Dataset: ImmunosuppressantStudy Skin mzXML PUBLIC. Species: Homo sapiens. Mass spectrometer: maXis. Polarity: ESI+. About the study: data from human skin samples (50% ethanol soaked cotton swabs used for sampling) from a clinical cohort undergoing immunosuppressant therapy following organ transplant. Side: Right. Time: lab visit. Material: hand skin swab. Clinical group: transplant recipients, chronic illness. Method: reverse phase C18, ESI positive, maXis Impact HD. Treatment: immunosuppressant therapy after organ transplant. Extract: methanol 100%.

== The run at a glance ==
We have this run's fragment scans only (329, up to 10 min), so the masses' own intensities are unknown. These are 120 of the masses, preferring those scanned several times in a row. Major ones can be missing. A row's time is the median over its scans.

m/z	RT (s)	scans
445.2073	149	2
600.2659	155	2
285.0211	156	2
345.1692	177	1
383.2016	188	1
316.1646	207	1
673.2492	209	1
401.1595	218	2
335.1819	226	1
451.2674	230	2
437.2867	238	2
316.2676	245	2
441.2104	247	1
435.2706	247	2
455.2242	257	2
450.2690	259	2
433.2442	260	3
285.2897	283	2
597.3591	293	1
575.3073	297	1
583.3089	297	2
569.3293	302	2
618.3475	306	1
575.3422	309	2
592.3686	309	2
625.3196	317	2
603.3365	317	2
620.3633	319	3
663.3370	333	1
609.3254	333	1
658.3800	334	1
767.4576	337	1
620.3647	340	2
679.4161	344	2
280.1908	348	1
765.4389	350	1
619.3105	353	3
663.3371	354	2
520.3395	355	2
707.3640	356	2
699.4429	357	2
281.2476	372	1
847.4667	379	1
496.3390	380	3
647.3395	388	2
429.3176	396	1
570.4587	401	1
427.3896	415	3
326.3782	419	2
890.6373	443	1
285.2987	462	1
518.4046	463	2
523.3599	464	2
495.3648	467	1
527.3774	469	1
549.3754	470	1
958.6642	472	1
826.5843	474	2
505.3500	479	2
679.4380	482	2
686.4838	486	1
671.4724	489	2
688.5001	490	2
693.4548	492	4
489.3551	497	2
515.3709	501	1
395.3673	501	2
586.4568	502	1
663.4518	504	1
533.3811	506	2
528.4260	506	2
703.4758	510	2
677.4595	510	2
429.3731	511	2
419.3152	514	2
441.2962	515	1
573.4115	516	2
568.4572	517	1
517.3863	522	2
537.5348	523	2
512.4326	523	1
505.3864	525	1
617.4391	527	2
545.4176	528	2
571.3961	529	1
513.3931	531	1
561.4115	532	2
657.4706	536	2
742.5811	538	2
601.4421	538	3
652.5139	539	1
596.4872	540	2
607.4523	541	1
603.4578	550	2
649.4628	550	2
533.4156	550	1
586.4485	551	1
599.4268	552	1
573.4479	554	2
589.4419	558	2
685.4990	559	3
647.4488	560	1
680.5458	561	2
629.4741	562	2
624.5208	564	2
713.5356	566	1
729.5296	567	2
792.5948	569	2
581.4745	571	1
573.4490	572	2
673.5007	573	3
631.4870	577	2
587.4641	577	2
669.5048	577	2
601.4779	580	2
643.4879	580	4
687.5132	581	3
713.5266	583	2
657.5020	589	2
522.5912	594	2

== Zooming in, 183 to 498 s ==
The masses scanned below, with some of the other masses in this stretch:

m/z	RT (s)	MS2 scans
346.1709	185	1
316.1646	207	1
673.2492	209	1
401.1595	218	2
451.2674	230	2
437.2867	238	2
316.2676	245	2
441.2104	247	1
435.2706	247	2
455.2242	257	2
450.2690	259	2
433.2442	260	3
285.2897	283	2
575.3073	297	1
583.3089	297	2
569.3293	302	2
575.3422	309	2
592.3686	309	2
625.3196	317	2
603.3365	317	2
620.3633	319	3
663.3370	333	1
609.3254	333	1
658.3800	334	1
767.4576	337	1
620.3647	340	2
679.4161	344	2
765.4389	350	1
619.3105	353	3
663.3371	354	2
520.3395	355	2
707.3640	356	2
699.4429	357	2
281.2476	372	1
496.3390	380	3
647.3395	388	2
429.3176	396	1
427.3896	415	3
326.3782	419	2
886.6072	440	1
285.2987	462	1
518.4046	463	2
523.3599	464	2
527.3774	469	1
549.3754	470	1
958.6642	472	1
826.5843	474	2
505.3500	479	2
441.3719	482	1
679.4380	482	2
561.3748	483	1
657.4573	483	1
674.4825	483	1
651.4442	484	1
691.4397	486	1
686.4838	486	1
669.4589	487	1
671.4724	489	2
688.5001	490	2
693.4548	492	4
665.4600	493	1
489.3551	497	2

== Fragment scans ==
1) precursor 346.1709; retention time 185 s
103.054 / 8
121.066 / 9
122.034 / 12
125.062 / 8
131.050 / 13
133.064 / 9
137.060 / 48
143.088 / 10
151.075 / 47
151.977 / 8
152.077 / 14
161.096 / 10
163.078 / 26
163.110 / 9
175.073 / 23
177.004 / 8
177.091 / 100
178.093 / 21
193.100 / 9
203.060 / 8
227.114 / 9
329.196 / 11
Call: Small ions: 122.034 C5H4N3O+, 121.066 C8H9O+, 103.054 C8H7+. No confident formula. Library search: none.

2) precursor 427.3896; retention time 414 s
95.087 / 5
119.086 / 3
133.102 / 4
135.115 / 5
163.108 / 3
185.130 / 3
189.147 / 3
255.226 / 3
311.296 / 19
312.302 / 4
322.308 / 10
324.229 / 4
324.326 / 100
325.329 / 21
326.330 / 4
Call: Best ion formula, uncertain: C25H51N2O3+. Estimated probability 0.65.
Peaks:
  m/z 324.326 C21H42NO+
  m/z 311.296 C20H39O2+
Possible structures for C25H50N2O3 [M+H]+ (probability):
  carboxymethyl-dimethyl-[3-(octadecanoylamino)propyl]azanium, CCCCCCCCCCCCCCCCCC(=O)NCCC[N+](C)(C)CC(=O)[O-]: 0.46
  none of these: 0.54

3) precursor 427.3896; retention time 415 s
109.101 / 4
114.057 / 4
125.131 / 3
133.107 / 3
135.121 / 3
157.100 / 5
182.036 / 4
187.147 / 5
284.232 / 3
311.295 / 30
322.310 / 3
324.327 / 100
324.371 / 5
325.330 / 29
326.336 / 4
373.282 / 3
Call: Likely formula C25H50N2O3 ([M+H]+, ion C25H51N2O3+). This scan alone may not settle the call. Estimated probability 0.75.
Peaks:
  m/z 324.327 C21H42NO+
  m/z 311.295 C20H39O2+
  m/z 187.147 C14H19+
Possible structures for C25H50N2O3 [M+H]+ (probability):
  carboxymethyl-dimethyl-[3-(octadecanoylamino)propyl]azanium, CCCCCCCCCCCCCCCCCC(=O)NCCC[N+](C)(C)CC(=O)[O-]: 0.36
  CC(C)CCCCCCCCCCCCCCC(=O)NCCC[N+](C)(C)CC(=O)[O-]: 0.09
  none of these: 0.55

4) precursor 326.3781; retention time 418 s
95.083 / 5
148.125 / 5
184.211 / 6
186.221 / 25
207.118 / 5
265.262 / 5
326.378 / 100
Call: [M]+ of C22H48N; a weak lead is Didecyl-dimethylammonium, CCCCCCCCCC[N+](C)(C)CCCCCCCCCC or something close to it.

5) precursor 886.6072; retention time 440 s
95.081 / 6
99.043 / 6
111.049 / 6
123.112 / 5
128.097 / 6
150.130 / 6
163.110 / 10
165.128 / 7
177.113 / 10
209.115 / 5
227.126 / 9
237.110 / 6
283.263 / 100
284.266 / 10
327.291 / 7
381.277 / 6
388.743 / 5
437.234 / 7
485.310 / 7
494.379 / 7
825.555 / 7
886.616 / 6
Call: Small ions: 165.128 C11H17O+. No confident formula. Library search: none.

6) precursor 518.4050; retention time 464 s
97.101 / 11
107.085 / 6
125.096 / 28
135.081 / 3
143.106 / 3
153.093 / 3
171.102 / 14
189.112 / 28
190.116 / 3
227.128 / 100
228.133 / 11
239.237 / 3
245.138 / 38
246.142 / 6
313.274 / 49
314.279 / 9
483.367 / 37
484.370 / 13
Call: Best ion formula, uncertain: C28H56NO7+.
Peaks:
  m/z 483.367 C28H51O6+ (loss of H2O + NH3)
  m/z 313.274 C19H37O3+
  m/z 245.138 C12H21O5+
  m/z 227.128 C12H19O4+
  m/z 189.112 C9H17O4+
  m/z 171.102 C9H15O3+
  m/z 125.096 C8H13O+
  m/z 107.085 C8H11+
  m/z 97.101 C7H13+

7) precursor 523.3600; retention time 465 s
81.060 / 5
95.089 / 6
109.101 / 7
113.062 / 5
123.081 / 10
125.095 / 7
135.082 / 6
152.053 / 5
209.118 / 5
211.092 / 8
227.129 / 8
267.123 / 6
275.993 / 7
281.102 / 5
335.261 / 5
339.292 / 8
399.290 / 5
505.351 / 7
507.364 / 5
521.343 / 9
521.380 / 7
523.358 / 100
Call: Composition C28H52NaO7+; not identified further. This scan alone may not settle the call.

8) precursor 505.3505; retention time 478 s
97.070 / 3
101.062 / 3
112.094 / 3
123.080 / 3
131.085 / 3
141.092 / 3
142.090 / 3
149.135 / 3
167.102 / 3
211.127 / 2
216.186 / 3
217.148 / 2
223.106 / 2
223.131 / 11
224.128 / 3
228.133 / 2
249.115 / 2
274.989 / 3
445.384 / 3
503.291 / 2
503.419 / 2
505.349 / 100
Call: Best ion formula, uncertain: C28H50NaO6+. This scan alone may not settle the call.

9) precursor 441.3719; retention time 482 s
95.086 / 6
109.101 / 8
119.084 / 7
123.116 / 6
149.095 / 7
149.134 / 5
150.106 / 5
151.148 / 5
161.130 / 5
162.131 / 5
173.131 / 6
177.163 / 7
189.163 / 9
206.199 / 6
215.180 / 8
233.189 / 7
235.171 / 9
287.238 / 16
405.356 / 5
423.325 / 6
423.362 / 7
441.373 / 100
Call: [M+H]+ of C30H48O2; probably 11-oxo-alpha-amyrin, CC1CCC2(C)CCC3(C)C(=CC(=O)C4C5(C)CCC(O)C(C)(C)C5CCC43C)C2C1C or a near isomer. Estimated probability 0.74. Likely class: Prenol lipids.
Peaks:
  m/z 441.373 precursor
  m/z 423.362 C30H47O+ (loss of H2O)
  m/z 287.238 C20H31O+
  m/z 233.189 C16H25O+
  m/z 215.180 C16H23+
  m/z 189.163 C14H21+
  m/z 177.163 C13H21+
  m/z 173.131 C13H17+
  m/z 151.148 C11H19+
  m/z 149.095 C10H13O+
  m/z 109.101 C8H13+
  m/z 95.086 C7H11+
Possible structures for C30H48O2 [M+H]+ (probability):
  11-oxo-alpha-amyrin, CC1CCC2(C)CCC3(C)C(=CC(=O)C4C5(C)CCC(O)C(C)(C)C5CCC43C)C2C1C: 0.32
  11-oxo-beta-amyrin, CC1(C)CCC2(C)CCC3(C)C(=CC(=O)C4C5(C)CCC(O)C(C)(C)C5CCC43C)C2C1: 0.25
  none of these: 0.43

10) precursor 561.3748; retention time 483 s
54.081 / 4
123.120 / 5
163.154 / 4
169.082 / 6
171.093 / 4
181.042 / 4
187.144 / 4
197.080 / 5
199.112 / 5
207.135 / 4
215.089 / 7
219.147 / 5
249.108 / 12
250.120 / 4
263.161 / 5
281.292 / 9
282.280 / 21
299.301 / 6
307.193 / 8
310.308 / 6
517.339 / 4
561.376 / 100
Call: Best ion formula, uncertain: C31H54NaO7+. This scan alone may not settle the call.

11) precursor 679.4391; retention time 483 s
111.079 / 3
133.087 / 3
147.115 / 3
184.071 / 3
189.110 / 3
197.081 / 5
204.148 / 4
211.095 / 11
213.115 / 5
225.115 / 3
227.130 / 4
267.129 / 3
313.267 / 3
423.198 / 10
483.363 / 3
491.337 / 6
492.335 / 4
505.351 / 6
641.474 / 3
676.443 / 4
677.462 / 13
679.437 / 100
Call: Composition C36H64NaO10+; not identified further. Estimated probability 0.95. Likely class: Glycerolipids. This ion alone may not settle the call.
Peaks:
  m/z 679.437 precursor
  m/z 423.198 C20H32NaO8+
  m/z 211.095 C9H16NaO4+
  m/z 197.081 C10H13O4+

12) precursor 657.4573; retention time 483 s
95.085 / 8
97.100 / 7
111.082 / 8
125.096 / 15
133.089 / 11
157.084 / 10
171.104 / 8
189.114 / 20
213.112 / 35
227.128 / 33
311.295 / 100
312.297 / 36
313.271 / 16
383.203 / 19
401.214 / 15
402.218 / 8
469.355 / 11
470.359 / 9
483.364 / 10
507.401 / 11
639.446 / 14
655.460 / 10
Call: Best ion formula, uncertain: C36H65O10+.
Peaks:
  m/z 639.446 C36H63O9+ (loss of H2O)
  m/z 469.355 C27H49O6+
  m/z 311.295 C20H39O2+
  m/z 227.128 C12H19O4+
  m/z 213.112 C11H17O4+
  m/z 125.096 C8H13O+
  m/z 95.085 C7H11+

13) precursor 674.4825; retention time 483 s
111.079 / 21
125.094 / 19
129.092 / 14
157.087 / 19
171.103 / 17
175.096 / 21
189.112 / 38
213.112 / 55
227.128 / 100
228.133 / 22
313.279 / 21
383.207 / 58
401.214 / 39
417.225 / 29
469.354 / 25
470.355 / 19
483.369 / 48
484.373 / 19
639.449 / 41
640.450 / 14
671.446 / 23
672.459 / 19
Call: Composition C36H68NO10+; not identified further. This scan alone may not settle the call.

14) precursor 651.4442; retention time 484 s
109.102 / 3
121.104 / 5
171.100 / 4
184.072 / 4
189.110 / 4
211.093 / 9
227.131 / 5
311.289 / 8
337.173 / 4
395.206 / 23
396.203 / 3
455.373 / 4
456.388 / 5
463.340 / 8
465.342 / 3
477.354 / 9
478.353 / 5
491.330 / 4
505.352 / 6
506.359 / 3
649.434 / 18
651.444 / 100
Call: Best ion formula, uncertain: C35H64NaO9+. Estimated probability 0.54.
Peaks:
  m/z 651.444 precursor
  m/z 505.352 C28H50NaO6+
  m/z 477.354 C27H50NaO5+
  m/z 465.342 C24H49O8+
  m/z 395.206 C19H32NaO7+
  m/z 211.093 C9H16NaO4+
  m/z 171.100 C7H16NaO3+
  m/z 109.102 C8H13+
Possible structures for C35H64O9 [M+Na]+ (probability):
  CCCCCCCCCCCCC(O)C(O)CCC(O)C1CCC(CCCC(O)C(O)CCC(O)CC2=CC(C)OC2=O)O1: 0.22
  none of these: 0.78

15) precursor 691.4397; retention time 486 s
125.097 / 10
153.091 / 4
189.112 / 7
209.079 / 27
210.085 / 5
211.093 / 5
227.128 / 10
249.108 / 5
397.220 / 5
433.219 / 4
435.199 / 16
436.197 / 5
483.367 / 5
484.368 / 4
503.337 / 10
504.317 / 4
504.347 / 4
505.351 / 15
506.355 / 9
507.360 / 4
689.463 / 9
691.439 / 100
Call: Best ion formula, uncertain: C37H64NaO10+.
Peaks:
  m/z 691.439 precursor
  m/z 504.347 C30H48O6+•
  m/z 435.199 C21H32NaO8+
  m/z 433.219 C22H34NaO7+
  m/z 249.108 C12H18NaO4+
  m/z 227.128 C12H19O4+
  m/z 211.093 C9H16NaO4+
  m/z 209.079 C9H14NaO4+
  m/z 189.112 C9H17O4+
  m/z 153.091 C9H13O2+
  m/z 125.097 C8H13O+

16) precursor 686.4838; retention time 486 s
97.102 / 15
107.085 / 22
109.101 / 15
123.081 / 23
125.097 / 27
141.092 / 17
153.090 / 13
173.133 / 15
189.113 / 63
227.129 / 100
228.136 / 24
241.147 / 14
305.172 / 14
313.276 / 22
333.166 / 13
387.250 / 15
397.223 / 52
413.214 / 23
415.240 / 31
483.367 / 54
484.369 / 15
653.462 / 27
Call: Best ion formula, uncertain: C37H68NO10+. Estimated probability 0.55.
Peaks:
  m/z 483.367 C28H51O6+
  m/z 397.223 C21H33O7+
  m/z 333.166 C26H21+
  m/z 241.147 C16H19NO+•
  m/z 227.129 C12H19O4+
  m/z 189.113 C9H17O4+
  m/z 173.133 C13H17+
  m/z 141.092 C8H13O2+
  m/z 125.097 C8H13O+
  m/z 123.081 C8H11O+
  m/z 109.101 C8H13+
  m/z 107.085 C8H11+
  m/z 97.102 C7H13+

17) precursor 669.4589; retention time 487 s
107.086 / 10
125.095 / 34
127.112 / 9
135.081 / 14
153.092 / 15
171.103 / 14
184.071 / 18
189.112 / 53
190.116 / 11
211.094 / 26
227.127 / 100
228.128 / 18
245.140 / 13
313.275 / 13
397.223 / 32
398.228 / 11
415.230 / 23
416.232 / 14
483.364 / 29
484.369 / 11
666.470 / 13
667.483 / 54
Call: Likely formula C37H64O10 ([M+H]+, ion C37H65O10+). This ion alone may not settle the call. Estimated probability 0.78.
Peaks:
  m/z 397.223 C21H33O7+
  m/z 313.275 C19H37O3+
  m/z 245.140 C12H21O5+
  m/z 227.127 C12H19O4+
  m/z 189.112 C9H17O4+
  m/z 171.103 C9H15O3+
  m/z 153.092 C9H13O2+
  m/z 135.081 C9H11O+
  m/z 127.112 C8H15O+
  m/z 107.086 C8H11+

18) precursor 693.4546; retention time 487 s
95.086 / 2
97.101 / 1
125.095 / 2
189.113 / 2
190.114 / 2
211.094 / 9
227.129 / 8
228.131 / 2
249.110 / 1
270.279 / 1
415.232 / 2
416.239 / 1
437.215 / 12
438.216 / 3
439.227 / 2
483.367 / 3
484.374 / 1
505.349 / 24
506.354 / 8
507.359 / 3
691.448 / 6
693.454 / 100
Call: Best ion formula, uncertain: C37H66NaO10+.
Peaks:
  m/z 505.349 C28H50NaO6+
  m/z 437.215 C21H34NaO8+
  m/z 249.110 C12H18NaO4+
  m/z 227.129 C12H19O4+
  m/z 211.094 C9H16NaO4+
  m/z 189.113 C9H17O4+
  m/z 125.095 C6H14NaO+
  m/z 97.101 C7H13+
  m/z 95.086 C7H11+

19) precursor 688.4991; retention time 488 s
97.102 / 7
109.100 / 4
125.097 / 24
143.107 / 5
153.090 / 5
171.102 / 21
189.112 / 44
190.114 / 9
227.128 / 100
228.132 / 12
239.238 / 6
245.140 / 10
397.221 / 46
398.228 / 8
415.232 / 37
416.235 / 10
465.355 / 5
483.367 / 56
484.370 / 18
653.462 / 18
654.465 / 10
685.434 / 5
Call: Best ion formula, uncertain: C37H70NO10+.
Peaks:
  m/z 653.462 C37H65O9+ (loss of H2O + NH3)
  m/z 483.367 C28H51O6+
  m/z 465.355 C28H49O5+
  m/z 415.232 C21H35O8+
  m/z 245.140 C12H21O5+
  m/z 239.238 C16H31O+
  m/z 227.128 C12H19O4+
  m/z 189.112 C9H17O4+
  m/z 171.102 C9H15O3+
  m/z 143.107 C8H15O2+
  m/z 125.097 C8H13O+
  m/z 109.100 C8H13+
  m/z 97.102 C7H13+

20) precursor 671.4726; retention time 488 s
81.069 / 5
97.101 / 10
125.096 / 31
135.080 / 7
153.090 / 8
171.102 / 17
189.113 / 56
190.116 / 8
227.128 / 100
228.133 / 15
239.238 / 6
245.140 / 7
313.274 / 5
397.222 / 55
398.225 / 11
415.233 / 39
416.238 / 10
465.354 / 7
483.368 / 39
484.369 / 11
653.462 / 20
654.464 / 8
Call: Best ion formula, uncertain: C37H67O10+.
Peaks:
  m/z 653.462 C37H65O9+ (loss of H2O)
  m/z 483.368 C28H51O6+
  m/z 415.233 C21H35O8+
  m/z 397.222 C21H33O7+
  m/z 313.274 C19H37O3+
  m/z 245.140 C12H21O5+
  m/z 239.238 C16H31O+
  m/z 227.128 C12H19O4+
  m/z 189.113 C9H17O4+
  m/z 171.102 C9H15O3+
  m/z 153.090 C9H13O2+
  m/z 135.080 C9H11O+
  m/z 125.096 C8H13O+
  m/z 97.101 C7H13+
  m/z 81.069 C6H9+

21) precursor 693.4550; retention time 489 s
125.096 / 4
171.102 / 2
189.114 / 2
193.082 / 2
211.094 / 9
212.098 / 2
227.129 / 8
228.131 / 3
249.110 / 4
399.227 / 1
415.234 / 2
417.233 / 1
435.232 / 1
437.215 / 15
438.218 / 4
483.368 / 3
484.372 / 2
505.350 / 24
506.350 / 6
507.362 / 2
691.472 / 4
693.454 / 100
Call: Best ion formula, uncertain: C37H66NaO10+.
Peaks:
  m/z 693.454 precursor
  m/z 437.215 C21H34NaO8+
  m/z 415.234 C21H35O8+
  m/z 249.110 C12H18NaO4+
  m/z 227.129 C12H19O4+
  m/z 211.094 C9H16NaO4+
  m/z 171.102 C9H15O3+
  m/z 125.096 C8H13O+

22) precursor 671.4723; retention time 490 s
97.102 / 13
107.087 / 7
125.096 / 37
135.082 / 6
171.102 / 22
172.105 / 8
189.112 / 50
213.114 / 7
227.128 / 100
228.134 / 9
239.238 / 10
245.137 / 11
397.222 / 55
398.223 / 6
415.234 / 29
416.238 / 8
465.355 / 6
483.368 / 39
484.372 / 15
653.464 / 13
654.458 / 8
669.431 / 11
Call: Best ion formula, uncertain: C37H67O10+.
Peaks:
  m/z 653.464 C37H65O9+ (loss of H2O)
  m/z 483.368 C28H51O6+
  m/z 465.355 C28H49O5+
  m/z 415.234 C21H35O8+
  m/z 397.222 C21H33O7+
  m/z 245.137 C12H21O5+
  m/z 239.238 C16H31O+
  m/z 227.128 C12H19O4+
  m/z 189.112 C9H17O4+
  m/z 171.102 C9H15O3+
  m/z 125.096 C8H13O+

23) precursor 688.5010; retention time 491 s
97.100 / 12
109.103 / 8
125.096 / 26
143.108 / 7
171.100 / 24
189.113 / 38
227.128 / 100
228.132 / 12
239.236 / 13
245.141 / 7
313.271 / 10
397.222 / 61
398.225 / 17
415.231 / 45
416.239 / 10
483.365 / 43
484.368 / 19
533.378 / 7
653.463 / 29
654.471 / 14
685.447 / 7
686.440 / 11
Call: Best ion formula, uncertain: C37H70NO10+.
Peaks:
  m/z 654.471 C37H66O9+•
  m/z 653.463 C37H65O9+ (loss of H2O + NH3)
  m/z 483.365 C28H51O6+
  m/z 416.239 C21H36O8+•
  m/z 415.231 C21H35O8+
  m/z 239.236 C16H31O+
  m/z 227.128 C12H19O4+
  m/z 189.113 C9H17O4+
  m/z 125.096 C8H13O+
  m/z 97.100 C7H13+

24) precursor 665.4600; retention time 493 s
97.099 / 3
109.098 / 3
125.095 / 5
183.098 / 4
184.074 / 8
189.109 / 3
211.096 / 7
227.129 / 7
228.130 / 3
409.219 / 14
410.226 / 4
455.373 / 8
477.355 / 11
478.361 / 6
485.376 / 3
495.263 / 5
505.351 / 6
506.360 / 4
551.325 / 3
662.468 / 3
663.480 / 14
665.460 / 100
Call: No confident formula. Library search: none.

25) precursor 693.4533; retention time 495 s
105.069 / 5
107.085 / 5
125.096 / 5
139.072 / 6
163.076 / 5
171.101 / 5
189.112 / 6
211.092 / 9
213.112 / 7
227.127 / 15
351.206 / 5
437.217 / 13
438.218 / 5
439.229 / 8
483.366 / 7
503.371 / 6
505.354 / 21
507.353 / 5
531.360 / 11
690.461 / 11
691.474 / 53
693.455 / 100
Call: Composition C37H66NaO10+; not identified further. Estimated probability 0.94. Likely class: Glycerolipids. This scan alone may not settle the call.
Peaks:
  m/z 693.455 precursor
  m/z 507.353 C26H51O9+
  m/z 505.354 C30H49O6+
  m/z 439.229 C21H36NaO8+
  m/z 437.217 C21H34NaO8+
  m/z 227.127 C12H19O4+
  m/z 213.112 C11H17O4+
  m/z 189.112 C9H17O4+
  m/z 171.101 C9H15O3+
  m/z 163.076 C10H11O2+
  m/z 139.072 C6H12NaO2+
  m/z 125.096 C8H13O+
  m/z 107.085 C8H11+

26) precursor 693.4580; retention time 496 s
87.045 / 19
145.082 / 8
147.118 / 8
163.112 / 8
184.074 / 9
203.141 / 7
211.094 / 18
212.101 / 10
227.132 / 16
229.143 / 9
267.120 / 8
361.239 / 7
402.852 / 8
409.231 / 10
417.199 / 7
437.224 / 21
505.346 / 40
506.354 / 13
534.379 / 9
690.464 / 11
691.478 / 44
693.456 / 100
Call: Small ions: 147.118 C11H15+. No confident formula. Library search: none.

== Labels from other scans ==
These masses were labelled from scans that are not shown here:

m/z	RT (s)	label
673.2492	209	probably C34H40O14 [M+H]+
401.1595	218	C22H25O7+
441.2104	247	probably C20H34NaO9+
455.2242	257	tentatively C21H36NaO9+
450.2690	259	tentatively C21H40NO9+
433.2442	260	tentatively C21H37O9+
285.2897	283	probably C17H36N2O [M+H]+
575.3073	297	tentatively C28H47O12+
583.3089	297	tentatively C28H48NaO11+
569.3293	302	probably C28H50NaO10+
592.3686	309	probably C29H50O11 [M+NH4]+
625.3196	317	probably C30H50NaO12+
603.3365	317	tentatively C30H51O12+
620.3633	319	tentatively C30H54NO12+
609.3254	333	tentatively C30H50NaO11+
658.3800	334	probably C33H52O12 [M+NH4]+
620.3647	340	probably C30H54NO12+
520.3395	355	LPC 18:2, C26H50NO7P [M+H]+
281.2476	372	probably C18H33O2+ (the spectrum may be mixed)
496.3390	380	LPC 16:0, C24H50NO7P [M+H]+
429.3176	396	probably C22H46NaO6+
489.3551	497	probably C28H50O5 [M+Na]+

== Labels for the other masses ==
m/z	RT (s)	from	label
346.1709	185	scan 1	unassigned
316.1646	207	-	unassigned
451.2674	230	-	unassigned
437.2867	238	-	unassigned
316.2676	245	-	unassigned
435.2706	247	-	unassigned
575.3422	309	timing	probably [M+H]+ of the molecule that gives 592.3686 (C29H50O11)
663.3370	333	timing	probably [M+Na]+ of the molecule that gives 658.3800 (C33H52O12)
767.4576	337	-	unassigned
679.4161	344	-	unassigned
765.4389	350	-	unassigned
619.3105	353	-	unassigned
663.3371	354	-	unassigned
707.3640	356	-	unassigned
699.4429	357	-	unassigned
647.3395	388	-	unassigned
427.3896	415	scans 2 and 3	probably C25H50N2O3 [M+H]+
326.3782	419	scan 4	tentatively Didecyl-dimethylammonium or an isomer, C22H48N [M]+, usually a lab contaminant
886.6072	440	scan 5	unassigned
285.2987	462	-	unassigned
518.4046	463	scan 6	tentatively C28H56NO7+
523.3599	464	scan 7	probably C28H52NaO7+
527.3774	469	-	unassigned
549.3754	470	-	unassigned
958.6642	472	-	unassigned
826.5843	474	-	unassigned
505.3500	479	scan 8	tentatively C28H50NaO6+
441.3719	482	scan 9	likely 11-oxo-alpha-amyrin or an isomer, C30H48O2 [M+H]+
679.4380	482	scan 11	probably C36H64NaO10+
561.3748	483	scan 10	tentatively C31H54NaO7+
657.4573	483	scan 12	tentatively C36H65O10+
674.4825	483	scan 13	probably C36H68NO10+
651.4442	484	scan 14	tentatively C35H64NaO9+
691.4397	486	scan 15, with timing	probably [M+Na]+ of the molecule that gives 669.4589 (C37H64O10)
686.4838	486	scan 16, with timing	probably [M+NH4]+ of the molecule that gives 669.4589 (C37H64O10)
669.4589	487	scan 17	probably C37H64O10 [M+H]+
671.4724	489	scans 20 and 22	tentatively C37H67O10+
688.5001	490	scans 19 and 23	tentatively C37H70NO10+
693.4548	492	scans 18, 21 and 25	tentatively C37H66NaO10+
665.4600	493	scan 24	unassigned

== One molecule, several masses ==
- At 309 s, 2 masses probably come from one molecule, C29H50O11: 592.3686 [M+NH4]+ and 575.3422 [M+H]+.
- At 334 s, 2 masses probably come from one molecule, C33H52O12: 658.3800 [M+NH4]+ and 663.3370 [M+Na]+.
- At 487 s, 3 masses probably come from one molecule, C37H64O10: 669.4589 [M+H]+, 691.4397 [M+Na]+ and 686.4838 [M+NH4]+.